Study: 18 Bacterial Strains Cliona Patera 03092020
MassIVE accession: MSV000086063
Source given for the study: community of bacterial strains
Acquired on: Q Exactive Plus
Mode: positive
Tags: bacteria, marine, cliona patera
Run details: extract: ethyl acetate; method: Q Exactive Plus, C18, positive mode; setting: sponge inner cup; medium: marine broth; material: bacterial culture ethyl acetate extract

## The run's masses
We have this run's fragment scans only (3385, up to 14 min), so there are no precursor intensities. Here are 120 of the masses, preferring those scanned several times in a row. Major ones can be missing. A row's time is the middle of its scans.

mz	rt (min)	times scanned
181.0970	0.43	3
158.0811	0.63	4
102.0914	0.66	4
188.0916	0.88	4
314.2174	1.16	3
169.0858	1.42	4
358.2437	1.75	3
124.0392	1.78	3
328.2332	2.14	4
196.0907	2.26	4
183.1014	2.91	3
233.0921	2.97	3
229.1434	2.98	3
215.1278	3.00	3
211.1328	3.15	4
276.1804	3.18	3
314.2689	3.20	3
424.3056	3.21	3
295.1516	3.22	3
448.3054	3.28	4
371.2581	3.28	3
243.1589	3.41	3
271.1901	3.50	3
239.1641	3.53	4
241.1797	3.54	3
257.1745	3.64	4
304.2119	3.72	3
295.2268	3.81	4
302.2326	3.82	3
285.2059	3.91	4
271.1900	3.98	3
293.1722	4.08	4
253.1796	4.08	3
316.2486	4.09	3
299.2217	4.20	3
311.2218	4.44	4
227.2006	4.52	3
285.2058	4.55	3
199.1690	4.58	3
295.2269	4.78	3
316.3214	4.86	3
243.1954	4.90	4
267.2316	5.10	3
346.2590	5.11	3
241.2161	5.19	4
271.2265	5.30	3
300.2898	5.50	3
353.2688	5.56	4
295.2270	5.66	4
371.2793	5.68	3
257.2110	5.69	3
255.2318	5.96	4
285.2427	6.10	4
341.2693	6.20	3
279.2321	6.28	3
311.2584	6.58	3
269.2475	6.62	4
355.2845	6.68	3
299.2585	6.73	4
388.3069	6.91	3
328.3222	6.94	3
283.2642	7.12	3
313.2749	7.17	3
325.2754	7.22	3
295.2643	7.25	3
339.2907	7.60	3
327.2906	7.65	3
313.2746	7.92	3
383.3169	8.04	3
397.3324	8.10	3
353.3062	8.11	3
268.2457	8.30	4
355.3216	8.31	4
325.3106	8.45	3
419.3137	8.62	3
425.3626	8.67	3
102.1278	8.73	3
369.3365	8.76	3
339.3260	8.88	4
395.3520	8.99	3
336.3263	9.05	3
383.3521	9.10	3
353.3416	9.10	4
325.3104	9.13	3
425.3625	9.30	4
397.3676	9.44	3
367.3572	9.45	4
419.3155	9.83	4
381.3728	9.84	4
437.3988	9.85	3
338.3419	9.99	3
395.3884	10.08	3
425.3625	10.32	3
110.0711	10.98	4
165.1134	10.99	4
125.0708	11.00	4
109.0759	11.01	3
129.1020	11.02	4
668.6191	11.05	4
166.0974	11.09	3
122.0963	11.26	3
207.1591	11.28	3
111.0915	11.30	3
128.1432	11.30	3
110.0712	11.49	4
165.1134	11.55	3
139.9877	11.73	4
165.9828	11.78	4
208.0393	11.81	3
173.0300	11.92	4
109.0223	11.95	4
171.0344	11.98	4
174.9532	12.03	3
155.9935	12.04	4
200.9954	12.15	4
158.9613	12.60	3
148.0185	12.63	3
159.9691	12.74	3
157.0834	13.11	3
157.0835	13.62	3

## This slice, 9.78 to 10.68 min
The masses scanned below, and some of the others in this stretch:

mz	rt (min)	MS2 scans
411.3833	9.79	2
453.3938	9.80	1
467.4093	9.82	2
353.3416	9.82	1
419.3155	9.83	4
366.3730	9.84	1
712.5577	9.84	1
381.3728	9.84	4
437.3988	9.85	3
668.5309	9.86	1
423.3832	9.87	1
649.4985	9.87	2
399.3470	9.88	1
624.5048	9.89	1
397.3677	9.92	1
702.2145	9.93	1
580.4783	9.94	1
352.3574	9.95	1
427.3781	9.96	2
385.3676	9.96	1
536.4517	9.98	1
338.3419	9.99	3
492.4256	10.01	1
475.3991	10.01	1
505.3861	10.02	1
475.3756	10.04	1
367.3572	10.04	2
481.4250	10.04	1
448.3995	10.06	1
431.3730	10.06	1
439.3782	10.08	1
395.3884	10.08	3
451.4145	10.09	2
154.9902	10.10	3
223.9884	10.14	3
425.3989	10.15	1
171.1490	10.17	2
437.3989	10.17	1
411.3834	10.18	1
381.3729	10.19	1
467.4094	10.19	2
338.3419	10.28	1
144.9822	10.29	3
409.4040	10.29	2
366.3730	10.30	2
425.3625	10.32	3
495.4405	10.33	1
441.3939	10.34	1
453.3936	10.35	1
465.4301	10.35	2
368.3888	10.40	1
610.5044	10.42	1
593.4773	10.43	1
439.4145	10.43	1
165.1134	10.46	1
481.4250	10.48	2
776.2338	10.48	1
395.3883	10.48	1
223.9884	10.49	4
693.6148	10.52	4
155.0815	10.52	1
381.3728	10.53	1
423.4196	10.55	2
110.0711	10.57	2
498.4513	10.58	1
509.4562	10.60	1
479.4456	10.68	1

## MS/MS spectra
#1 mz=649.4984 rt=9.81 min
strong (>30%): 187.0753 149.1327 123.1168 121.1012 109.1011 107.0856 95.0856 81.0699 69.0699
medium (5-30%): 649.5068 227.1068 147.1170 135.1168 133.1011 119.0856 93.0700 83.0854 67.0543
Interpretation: [M+H]+ of C46H64O2; a weak lead is menaquinone-7, CC(C)=CCCC(C)=CCCC(C)=CCCC(C)=CCCC(C)=CCCC(C)=CCCC(C)=CCC1=C(C)C(=O)c2ccccc2C1=O or something close to it.
Assigned peaks: 227.1068 C15H15O2+; 187.0753 C12H11O2+; 149.1327 C11H17+; 147.1170 C11H15+; 135.1168 C10H15+; 133.1011 C10H13+; 123.1168 C9H15+; 119.0856 C9H11+; 109.1011 C8H13+; 107.0856 C8H11+; 95.0856 C7H11+; 93.0700 C7H9+; 83.0854 C6H11+; 81.0699 C6H9+; 69.0699 C5H9+; 67.0543 C5H7+
Chance of each structure for C46H64O2 [M+H]+: menaquinone-7, CC(C)=CCCC(C)=CCCC(C)=CCCC(C)=CCCC(C)=CCCC(C)=CCCC(C)=CCC1=C(C)C(=O)c2ccccc2C1=O: 0.42; CC=C(CCC=C(C)CCC=C(C)CCC=C(C)CCC=C(C)CCC=C(C)CCC=C(C)C)CC1=C(C)C(=O)c2ccccc2C1=O: 0.05; CC(C)=CCCC(C)=CCCC(C)=CCCC(C)=CC(CC=C(C)CCC=C(C)CCC=C(C)C)C1=C(C)C(=O)c2ccccc2C1=O: 0.05; other: 0.48

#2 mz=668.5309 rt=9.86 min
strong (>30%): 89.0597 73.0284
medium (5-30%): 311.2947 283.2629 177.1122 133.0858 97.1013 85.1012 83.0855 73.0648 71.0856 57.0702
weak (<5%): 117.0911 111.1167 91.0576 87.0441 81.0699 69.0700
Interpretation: Low-mass fragments fit 97.1013 C7H13+, 89.0597 C4H9O2+, 85.1012 C6H13+, 83.0855 C6H11+, 73.0284 C3H5O2+, 71.0856 C5H11+, 57.0702 C4H9+. Possible markers: 89.0597 (polyethylene glycol unit). Formula candidates: C35H74NO10+, score 0.21.

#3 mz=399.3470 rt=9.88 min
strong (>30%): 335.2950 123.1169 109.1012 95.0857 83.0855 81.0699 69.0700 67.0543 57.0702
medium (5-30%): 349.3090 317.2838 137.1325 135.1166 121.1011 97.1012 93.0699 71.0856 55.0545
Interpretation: C24H47O4+; most likely C24H46O4 as [M+H]+. No structure assigned.
Assigned peaks: 349.3090 C23H41O2+; 335.2950 C22H39O2+; 317.2838 C22H37O+; 137.1325 C10H17+; 135.1166 C10H15+; 123.1169 C9H15+; 109.1012 C8H13+; 97.1012 C7H13+; 95.0857 C7H11+; 93.0699 C7H9+; 83.0855 C6H11+; 81.0699 C6H9+; 71.0856 C5H11+; 69.0700 C5H9+; 67.0543 C5H7+; 57.0702 C4H9+; 55.0545 C4H7+
Chance of each structure for C24H46O4 [M+H]+: Dilauroyl peroxide, CCCCCCCCCCCC(=O)OOC(=O)CCCCCCCCCCC: 0.07; CCCCCCCCCCCCCCCCC(C)(O)CC1(C)OC(=O)CC1O: 0.04; other: 0.89

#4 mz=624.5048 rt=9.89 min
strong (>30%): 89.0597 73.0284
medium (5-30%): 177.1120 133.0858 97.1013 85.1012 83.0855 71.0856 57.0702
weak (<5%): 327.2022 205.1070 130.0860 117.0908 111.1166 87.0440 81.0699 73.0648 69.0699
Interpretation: Ion formula probably C33H70NO9+. This spectrum alone may not be enough to confirm it.
Assigned peaks: 327.2022 C14H31O8+; 97.1013 C7H13+; 85.1012 C6H13+; 83.0855 C6H11+; 73.0648 C4H9O+; 73.0284 C3H5O2+; 71.0856 C5H11+; 69.0699 C5H9+; 57.0702 C4H9+
Chance of each structure for C33H66O9 [M+NH4]+: CCCCCCCCCCOCCOCCOCCOCCOCCOCCOCCOC(=O)CCCCCCCC: 0.32; other: 0.68

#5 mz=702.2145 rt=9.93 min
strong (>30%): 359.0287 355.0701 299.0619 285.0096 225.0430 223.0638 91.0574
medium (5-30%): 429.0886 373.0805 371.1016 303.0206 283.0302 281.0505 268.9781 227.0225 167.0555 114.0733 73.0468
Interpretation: Reads as siloxane background ion.

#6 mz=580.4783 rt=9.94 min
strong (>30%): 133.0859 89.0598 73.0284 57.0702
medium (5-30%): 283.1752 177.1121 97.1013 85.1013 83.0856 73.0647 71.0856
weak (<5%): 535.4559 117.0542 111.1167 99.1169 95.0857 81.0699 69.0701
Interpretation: Ion formula probably C31H66NO8+.
Assigned peaks: 283.1752 C12H27O7+; 99.1169 C7H15+; 97.1013 C7H13+; 85.1013 C6H13+; 83.0856 C6H11+; 73.0647 C4H9O+; 73.0284 C3H5O2+; 71.0856 C5H11+; 69.0701 C5H9+; 57.0702 C4H9+

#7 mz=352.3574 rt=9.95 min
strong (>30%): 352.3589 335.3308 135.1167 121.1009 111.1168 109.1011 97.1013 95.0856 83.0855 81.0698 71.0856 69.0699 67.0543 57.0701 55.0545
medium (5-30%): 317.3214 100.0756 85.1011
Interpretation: C23H46NO+; most likely C23H45NO as [M+H]+. No structure assigned.
Assigned peaks: 352.3589 precursor; 335.3308 C23H43O+ (loss of NH3); 317.3214 C23H41+ (loss of H2O + NH3); 135.1167 C10H15+; 111.1168 C8H15+; 109.1011 C8H13+; 100.0756 C5H10NO+; 97.1013 C7H13+; 95.0856 C7H11+; 85.1011 C6H13+; 83.0855 C6H11+; 81.0698 C6H9+; 71.0856 C5H11+; 69.0699 C5H9+; 67.0543 C5H7+; 57.0701 C4H9+; 55.0545 C4H7+

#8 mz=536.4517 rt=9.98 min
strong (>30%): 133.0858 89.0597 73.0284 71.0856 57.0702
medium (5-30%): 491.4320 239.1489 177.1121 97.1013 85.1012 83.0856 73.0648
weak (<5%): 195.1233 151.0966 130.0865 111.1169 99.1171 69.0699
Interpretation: C29H62NO7+; most likely C29H58O7 as [M+NH4]+. No structure assigned.
Assigned peaks: 491.4320 C28H59O6+ (loss of CH3NO); 239.1489 C10H23O6+; 151.0966 C6H15O4+; 97.1013 C7H13+; 85.1012 C6H13+; 83.0856 C6H11+; 73.0648 C4H9O+; 73.0284 C3H5O2+; 71.0856 C5H11+; 69.0699 C5H9+; 57.0702 C4H9+

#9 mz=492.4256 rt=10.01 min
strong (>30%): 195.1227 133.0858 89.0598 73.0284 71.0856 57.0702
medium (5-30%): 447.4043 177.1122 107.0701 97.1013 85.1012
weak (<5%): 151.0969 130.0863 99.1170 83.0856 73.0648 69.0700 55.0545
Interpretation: Ion formula probably C27H58NO6+.
Assigned peaks: 447.4043 C26H55O5+ (loss of CH3NO); 195.1227 C8H19O5+; 151.0969 C6H15O4+; 107.0701 C4H11O3+; 97.1013 C7H13+; 85.1012 C6H13+; 83.0856 C6H11+; 73.0648 C4H9O+; 73.0284 C3H5O2+; 71.0856 C5H11+; 57.0702 C4H9+

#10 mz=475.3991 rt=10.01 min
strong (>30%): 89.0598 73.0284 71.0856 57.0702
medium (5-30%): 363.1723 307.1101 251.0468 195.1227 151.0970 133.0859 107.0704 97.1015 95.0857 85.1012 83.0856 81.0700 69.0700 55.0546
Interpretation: Ion formula probably C27H55O6+.
Assigned peaks: 195.1227 C8H19O5+; 151.0970 C6H15O4+; 107.0704 C4H11O3+; 97.1015 C7H13+; 95.0857 C7H11+; 85.1012 C6H13+; 83.0856 C6H11+; 81.0700 C6H9+; 73.0284 C3H5O2+; 71.0856 C5H11+; 69.0700 C5H9+; 57.0702 C4H9+; 55.0546 C4H7+

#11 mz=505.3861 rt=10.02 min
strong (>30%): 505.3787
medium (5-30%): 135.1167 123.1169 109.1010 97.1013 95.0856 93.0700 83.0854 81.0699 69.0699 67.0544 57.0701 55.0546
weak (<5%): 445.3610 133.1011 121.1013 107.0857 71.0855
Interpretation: Low-mass fragments fit 135.1167 C10H15+, 133.1011 C10H13+, 123.1169 C9H15+, 109.1010 C8H13+, 107.0857 C8H11+, 97.1013 C7H13+, 95.0856 C7H11+, 93.0700 C7H9+, 83.0854 C6H11+, 81.0699 C6H9+, 71.0855 C5H11+, 69.0699 C5H9+, 67.0544 C5H7+, 57.0701 C4H9+, 55.0546 C4H7+. Formula candidates: C31H53O5+, score 0.34.

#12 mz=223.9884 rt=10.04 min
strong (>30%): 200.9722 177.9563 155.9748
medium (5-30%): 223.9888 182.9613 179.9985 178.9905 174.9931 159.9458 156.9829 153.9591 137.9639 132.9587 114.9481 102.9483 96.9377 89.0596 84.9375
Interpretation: Reads as inorganic or metal-containing ion.

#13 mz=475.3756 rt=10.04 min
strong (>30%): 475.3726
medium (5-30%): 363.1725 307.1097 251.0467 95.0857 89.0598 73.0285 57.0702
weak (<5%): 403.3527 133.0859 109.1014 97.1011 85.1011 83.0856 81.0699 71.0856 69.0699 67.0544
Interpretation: Low-mass fragments fit 109.1014 C8H13+, 97.1011 C7H13+, 95.0857 C7H11+, 89.0598 C4H9O2+, 85.1011 C6H13+, 83.0856 C6H11+, 81.0699 C6H9+, 73.0285 C3H5O2+, 71.0856 C5H11+, 69.0699 C5H9+, 67.0544 C5H7+, 57.0702 C4H9+. Possible markers: 89.0598 (polyethylene glycol unit).

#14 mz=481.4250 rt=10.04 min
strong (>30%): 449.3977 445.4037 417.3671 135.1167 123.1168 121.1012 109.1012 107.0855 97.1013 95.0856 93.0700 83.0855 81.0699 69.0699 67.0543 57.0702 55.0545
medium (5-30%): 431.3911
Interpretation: A weak lead: FA 29:2;O2 methyl ester, C30H56O4, [M+H]+.
Assigned peaks: 449.3977 C29H53O3+ (loss of CH4O); 445.4037 C30H53O2+ (loss of 2 H2O); 135.1167 C10H15+; 123.1168 C9H15+; 109.1012 C8H13+; 107.0855 C8H11+; 97.1013 C7H13+; 95.0856 C7H11+; 93.0700 C7H9+; 83.0855 C6H11+; 81.0699 C6H9+; 69.0699 C5H9+; 67.0543 C5H7+; 57.0702 C4H9+; 55.0545 C4H7+

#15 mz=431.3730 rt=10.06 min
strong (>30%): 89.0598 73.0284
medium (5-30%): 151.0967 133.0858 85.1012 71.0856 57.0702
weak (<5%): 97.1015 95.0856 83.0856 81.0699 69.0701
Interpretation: Ion formula probably C25H51O5+.
Assigned peaks: 151.0967 C6H15O4+; 85.1012 C6H13+; 73.0284 C3H5O2+; 71.0856 C5H11+; 57.0702 C4H9+

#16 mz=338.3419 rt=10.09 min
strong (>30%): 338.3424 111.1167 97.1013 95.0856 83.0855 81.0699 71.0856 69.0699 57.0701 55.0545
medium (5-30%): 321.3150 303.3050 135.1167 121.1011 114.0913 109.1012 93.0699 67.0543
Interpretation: C22H44NO+; most likely C22H43NO as [M+H]+. No structure assigned.
Assigned peaks: 338.3424 precursor; 321.3150 C22H41O+ (loss of NH3); 303.3050 C22H39+ (loss of H2O + NH3); 135.1167 C10H15+; 114.0913 C6H12NO+; 111.1167 C8H15+; 109.1012 C8H13+; 97.1013 C7H13+; 95.0856 C7H11+; 93.0699 C7H9+; 83.0855 C6H11+; 81.0699 C6H9+; 71.0856 C5H11+; 69.0699 C5H9+; 67.0543 C5H7+; 57.0701 C4H9+; 55.0545 C4H7+

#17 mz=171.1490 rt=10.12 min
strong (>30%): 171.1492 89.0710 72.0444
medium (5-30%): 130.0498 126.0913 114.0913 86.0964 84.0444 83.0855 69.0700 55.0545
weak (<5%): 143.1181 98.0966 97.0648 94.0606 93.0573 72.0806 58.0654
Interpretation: C9H19N2O+; most likely C9H18N2O as [M+H]+. No structure assigned.
Assigned peaks: 171.1492 precursor; 126.0913 C7H12NO+ (loss of C2H7N); 114.0913 C6H12NO+ (loss of C3H7N); 98.0966 C6H12N+ (loss of C3H7NO); 97.0648 C6H9O+ (loss of C3H10N2); 89.0710 C3H9N2O+ (loss of C6H10); 86.0964 C5H12N+ (loss of C4H7NO); 84.0444 C4H6NO+ (loss of C5H13N); 83.0855 C6H11+ (loss of C3H8N2O); 72.0806 C4H10N+ (loss of C5H9NO); 72.0444 C3H6NO+ (loss of C6H13N); 69.0700 C5H9+ (loss of C4H10N2O); 58.0654 C3H8N+ (loss of C6H11NO); 55.0545 C4H7+ (loss of C5H12N2O)
Chance of each structure for C9H18N2O [M+H]+: 3-Cyclohexyl-1,1-dimethylurea, CN(C)C(=O)NC1CCCCC1: 0.39; other: 0.61

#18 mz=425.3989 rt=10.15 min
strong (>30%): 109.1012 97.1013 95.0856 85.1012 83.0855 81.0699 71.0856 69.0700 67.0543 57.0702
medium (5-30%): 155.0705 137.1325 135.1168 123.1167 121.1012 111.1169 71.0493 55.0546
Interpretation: C27H53O3+; most likely C27H52O3 as [M+H]+. No structure assigned.
Assigned peaks: 137.1325 C10H17+; 135.1168 C10H15+; 123.1167 C9H15+; 111.1169 C8H15+; 109.1012 C8H13+; 97.1013 C7H13+; 95.0856 C7H11+; 85.1012 C6H13+; 83.0855 C6H11+; 81.0699 C6H9+; 71.0856 C5H11+; 71.0493 C4H7O+; 69.0700 C5H9+; 67.0543 C5H7+; 57.0702 C4H9+; 55.0546 C4H7+

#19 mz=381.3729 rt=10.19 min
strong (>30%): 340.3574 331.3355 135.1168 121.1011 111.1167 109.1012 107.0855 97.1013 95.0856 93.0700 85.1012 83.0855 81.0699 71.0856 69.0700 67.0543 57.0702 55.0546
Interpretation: C25H49O2+; most likely C25H48O2 as [M+H]+. No structure assigned.
Assigned peaks: 331.3355 C24H43+; 135.1168 C10H15+; 111.1167 C8H15+; 109.1012 C8H13+; 107.0855 C8H11+; 97.1013 C7H13+; 95.0856 C7H11+; 93.0700 C7H9+; 85.1012 C6H13+; 83.0855 C6H11+; 81.0699 C6H9+; 71.0856 C5H11+; 69.0700 C5H9+; 67.0543 C5H7+; 57.0702 C4H9+; 55.0546 C4H7+

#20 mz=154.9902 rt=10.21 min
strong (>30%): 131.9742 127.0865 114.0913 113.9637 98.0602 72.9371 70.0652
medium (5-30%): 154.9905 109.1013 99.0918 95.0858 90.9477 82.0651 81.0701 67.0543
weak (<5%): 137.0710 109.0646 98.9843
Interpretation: Likely iron adduct ion: FeC4H7N2O+.

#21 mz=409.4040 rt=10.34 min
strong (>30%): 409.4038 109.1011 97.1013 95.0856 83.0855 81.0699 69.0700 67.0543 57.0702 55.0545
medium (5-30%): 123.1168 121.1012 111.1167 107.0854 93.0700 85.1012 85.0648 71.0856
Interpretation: C27H53O2+; most likely C27H52O2 as [M+H]+. No structure assigned.
Assigned peaks: 409.4038 precursor; 123.1168 C9H15+; 111.1167 C8H15+; 109.1011 C8H13+; 107.0854 C8H11+; 97.1013 C7H13+; 95.0856 C7H11+; 93.0700 C7H9+; 85.1012 C6H13+; 85.0648 C5H9O+; 83.0855 C6H11+; 81.0699 C6H9+; 71.0856 C5H11+; 69.0700 C5H9+; 67.0543 C5H7+; 57.0702 C4H9+; 55.0545 C4H7+

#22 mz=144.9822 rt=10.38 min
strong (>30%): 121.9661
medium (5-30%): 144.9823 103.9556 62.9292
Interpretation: Reads as inorganic or metal-containing ion.

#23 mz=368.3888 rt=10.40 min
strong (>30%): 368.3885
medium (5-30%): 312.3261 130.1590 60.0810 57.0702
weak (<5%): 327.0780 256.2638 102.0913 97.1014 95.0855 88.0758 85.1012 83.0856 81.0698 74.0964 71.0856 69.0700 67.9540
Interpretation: C24H50NO+; most likely C24H49NO as [M+H]+. No structure assigned.
Assigned peaks: 368.3885 precursor; 312.3261 C20H42NO+ (loss of C4H8); 256.2638 C16H34NO+ (loss of C8H16); 130.1590 C8H20N+; 102.0913 C5H12NO+; 97.1014 C7H13+; 95.0855 C7H11+; 88.0758 C4H10NO+; 85.1012 C6H13+; 83.0856 C6H11+; 81.0698 C6H9+; 74.0964 C4H12N+; 71.0856 C5H11+; 69.0700 C5H9+; 60.0810 C3H10N+; 57.0702 C4H9+
Chance of each structure for C24H49NO [M+H]+: N,N-dibutylhexadecanamide, CCCCCCCCCCCCCCCC(=O)N(CCCC)CCCC: 0.10; N-octylhexadecanamide, CCCCCCCCCCCCCCCC(=O)NCCCCCCCC: 0.04; CCCCCCCCCCCCCCCC(=O)N(CC(C)C)CC(C)C (in silico): 0.03; other: 0.83

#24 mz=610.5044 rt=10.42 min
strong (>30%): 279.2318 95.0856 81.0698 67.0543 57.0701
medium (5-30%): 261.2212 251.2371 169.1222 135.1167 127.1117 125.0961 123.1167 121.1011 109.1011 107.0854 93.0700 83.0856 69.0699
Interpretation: Ion formula probably C36H68NO6+.
Assigned peaks: 279.2318 C18H31O2+; 261.2212 C18H29O+; 251.2371 C17H31O+; 169.1222 C10H17O2+; 135.1167 C10H15+; 127.1117 C8H15O+; 125.0961 C8H13O+; 123.1167 C9H15+; 109.1011 C8H13+; 107.0854 C8H11+; 95.0856 C7H11+; 93.0700 C7H9+; 83.0856 C6H11+; 81.0698 C6H9+; 69.0699 C5H9+; 67.0543 C5H7+; 57.0701 C4H9+

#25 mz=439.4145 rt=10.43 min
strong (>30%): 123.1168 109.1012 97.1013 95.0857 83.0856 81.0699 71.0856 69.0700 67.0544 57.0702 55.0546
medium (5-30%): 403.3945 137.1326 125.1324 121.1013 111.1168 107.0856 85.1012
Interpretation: C28H55O3+; most likely C28H54O3 as [M+H]+. No structure assigned.
Assigned peaks: 403.3945 C28H51O+ (loss of 2 H2O); 137.1326 C10H17+; 125.1324 C9H17+; 123.1168 C9H15+; 111.1168 C8H15+; 109.1012 C8H13+; 107.0856 C8H11+; 97.1013 C7H13+; 95.0857 C7H11+; 85.1012 C6H13+; 83.0856 C6H11+; 81.0699 C6H9+; 71.0856 C5H11+; 69.0700 C5H9+; 67.0544 C5H7+; 57.0702 C4H9+; 55.0546 C4H7+

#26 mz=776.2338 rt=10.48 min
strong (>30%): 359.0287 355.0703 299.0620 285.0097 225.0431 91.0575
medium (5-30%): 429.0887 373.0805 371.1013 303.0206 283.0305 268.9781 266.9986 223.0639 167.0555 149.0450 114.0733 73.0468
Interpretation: Reads as siloxane background ion.

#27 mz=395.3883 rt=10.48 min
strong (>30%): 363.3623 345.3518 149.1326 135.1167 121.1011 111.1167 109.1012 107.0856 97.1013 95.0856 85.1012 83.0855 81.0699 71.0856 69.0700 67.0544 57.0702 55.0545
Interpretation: Likely the lipid FA 25:1 methyl ester (C26H50O2, [M+H]+).
Assigned peaks: 363.3623 C25H47O+ (loss of CH4O); 345.3518 C25H45+; 149.1326 C11H17+; 135.1167 C10H15+; 111.1167 C8H15+; 109.1012 C8H13+; 107.0856 C8H11+; 97.1013 C7H13+; 95.0856 C7H11+; 85.1012 C6H13+; 83.0855 C6H11+; 81.0699 C6H9+; 71.0856 C5H11+; 69.0700 C5H9+; 67.0544 C5H7+; 57.0702 C4H9+; 55.0545 C4H7+

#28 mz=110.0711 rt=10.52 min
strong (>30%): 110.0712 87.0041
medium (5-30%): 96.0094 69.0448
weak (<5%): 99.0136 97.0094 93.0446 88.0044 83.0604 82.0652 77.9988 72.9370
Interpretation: C5H8N3+; most likely C5H7N3 as [M+H]+. No structure assigned. Some main peaks are unassigned, so the spectrum may be mixed.

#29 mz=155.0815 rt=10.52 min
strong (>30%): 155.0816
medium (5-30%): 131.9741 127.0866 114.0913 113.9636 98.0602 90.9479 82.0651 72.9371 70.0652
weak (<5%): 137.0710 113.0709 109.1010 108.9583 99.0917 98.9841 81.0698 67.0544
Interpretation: The ion is C7H11N2O2+.

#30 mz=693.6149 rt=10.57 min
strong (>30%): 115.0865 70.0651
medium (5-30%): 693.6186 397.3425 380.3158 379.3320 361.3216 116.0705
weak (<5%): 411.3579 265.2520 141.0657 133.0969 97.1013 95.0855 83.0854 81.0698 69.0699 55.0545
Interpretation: C42H81N2O5+; most likely C42H80N2O5 as [M+H]+. No structure assigned. Likely class: Carboxylic acids and derivatives.
Assigned peaks: 693.6186 precursor; 397.3425 C23H45N2O3+; 380.3158 C23H42NO3+; 379.3320 C23H43N2O2+; 361.3216 C23H41N2O+; 116.0705 C5H10NO2+; 115.0865 C5H11N2O+; 70.0651 C4H8N+; 69.0699 C5H9+
Chance of each structure for C42H80N2O5 [M+H]+: CCCCCCCCCCCCCCCC(CC(=O)NC(CCCN)C(=O)O)OC(=O)CCCCCCCCCC1CC1CCCCCC: 0.24; CCCCCCCCCC=CCCCCCCCC(=O)OC(CCCCCCCCC)CCCCCCCC(=O)NC(CCCN)C(=O)O: 0.03; CCCCCCCCC=CCCCCCCCCC(=O)OC(CCCCCCCCCCCCCCC)CC(=O)NC(CCCN)C(=O)O (in silico): 0.03; other: 0.70

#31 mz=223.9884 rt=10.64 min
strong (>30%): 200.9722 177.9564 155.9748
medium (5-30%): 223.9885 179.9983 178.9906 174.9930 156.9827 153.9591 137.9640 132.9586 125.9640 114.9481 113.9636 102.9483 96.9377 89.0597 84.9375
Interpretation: Reads as inorganic or metal-containing ion.

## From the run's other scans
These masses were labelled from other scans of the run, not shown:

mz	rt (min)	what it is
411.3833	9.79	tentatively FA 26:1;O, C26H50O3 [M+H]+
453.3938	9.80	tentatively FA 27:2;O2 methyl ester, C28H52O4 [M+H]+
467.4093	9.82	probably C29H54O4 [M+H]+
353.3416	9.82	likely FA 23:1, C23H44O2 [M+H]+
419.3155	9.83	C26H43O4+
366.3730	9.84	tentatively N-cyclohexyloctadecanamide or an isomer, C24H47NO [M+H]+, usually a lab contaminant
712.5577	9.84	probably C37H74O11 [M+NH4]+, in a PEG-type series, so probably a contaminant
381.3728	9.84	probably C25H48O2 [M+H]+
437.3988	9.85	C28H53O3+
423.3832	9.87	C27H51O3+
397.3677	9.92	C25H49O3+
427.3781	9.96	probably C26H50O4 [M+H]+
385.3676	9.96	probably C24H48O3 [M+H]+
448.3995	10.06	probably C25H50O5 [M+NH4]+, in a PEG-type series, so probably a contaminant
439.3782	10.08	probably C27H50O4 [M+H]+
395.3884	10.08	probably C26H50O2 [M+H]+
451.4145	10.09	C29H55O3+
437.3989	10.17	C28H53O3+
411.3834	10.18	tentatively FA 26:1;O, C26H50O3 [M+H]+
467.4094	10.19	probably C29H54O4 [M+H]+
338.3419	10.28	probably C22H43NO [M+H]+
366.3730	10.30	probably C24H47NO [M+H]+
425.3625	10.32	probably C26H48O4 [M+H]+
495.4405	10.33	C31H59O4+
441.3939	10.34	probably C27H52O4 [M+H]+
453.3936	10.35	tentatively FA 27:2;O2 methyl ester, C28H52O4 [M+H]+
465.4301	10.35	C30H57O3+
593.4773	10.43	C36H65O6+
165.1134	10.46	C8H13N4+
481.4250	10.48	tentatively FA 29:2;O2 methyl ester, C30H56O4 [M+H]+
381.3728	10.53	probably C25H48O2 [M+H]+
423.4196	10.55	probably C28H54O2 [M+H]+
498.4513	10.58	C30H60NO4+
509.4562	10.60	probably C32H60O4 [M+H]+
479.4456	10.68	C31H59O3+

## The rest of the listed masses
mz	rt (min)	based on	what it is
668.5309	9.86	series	probably an ethoxylated polymer, in a series with steps of C2H4O
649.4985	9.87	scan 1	tentatively menaquinone-7 or an isomer, C46H64O2 [M+H]+
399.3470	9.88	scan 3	probably C24H46O4 [M+H]+
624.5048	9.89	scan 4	tentatively C33H70NO9+, in a PEG-type series, so probably a contaminant
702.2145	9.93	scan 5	probably a siloxane background ion
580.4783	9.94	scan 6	tentatively C31H66NO8+, in a PEG-type series, so probably a contaminant
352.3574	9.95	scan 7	probably C23H45NO [M+H]+
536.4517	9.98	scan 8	probably C29H58O7 [M+NH4]+, in a PEG-type series, so probably a contaminant
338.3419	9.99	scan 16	probably C22H43NO [M+H]+
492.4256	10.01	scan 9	tentatively C27H58NO6+, in a PEG-type series, so probably a contaminant
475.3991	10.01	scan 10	tentatively C27H55O6+
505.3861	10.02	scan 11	not assigned
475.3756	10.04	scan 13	not assigned
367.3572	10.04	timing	probably [M+H-H2O]+ of the molecule that gives 385.3676 (C24H48O3)
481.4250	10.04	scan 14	tentatively FA 29:2;O2 methyl ester, C30H56O4 [M+H]+
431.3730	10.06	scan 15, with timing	probably [M+H]+ of the molecule that gives 448.3995 (C25H50O5), in a PEG-type series, so probably a contaminant
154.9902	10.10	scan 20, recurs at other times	probably an iron adduct ion (perhaps background, or a peak's tail)
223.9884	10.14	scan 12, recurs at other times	probably an inorganic or metal-containing ion (perhaps background, or a peak's tail)
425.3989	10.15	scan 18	probably C27H52O3 [M+H]+
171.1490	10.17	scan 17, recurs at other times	probably C9H18N2O [M+H]+ (perhaps background, or a peak's tail)
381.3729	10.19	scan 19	probably C25H48O2 [M+H]+
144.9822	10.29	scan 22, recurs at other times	probably an inorganic or metal-containing ion (perhaps background, or a peak's tail)
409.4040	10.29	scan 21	probably C27H52O2 [M+H]+
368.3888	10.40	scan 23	probably C24H49NO [M+H]+
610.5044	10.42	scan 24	tentatively C36H68NO6+
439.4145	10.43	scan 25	probably C28H54O3 [M+H]+
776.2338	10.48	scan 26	probably a siloxane background ion
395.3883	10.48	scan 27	likely FA 25:1 methyl ester, C26H50O2 [M+H]+
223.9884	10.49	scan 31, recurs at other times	probably an inorganic or metal-containing ion (perhaps background, or a peak's tail)
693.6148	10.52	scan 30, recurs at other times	probably C42H80N2O5 [M+H]+ (perhaps background, or a peak's tail)
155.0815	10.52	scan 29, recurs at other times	probably C7H11N2O2+ (perhaps background, or a peak's tail)
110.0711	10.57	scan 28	probably C5H7N3 [M+H]+ (the spectrum may be mixed)

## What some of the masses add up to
- At 9.96 min, 2 masses probably come from one molecule, C24H48O3: 385.3676 [M+H]+ and 367.3572 [M+H-H2O]+.
- At 10.06 min, 2 masses probably come from one molecule, C25H50O5, in a PEG-type series, so probably a contaminant: 448.3995 [M+NH4]+ and 431.3730 [M+H]+.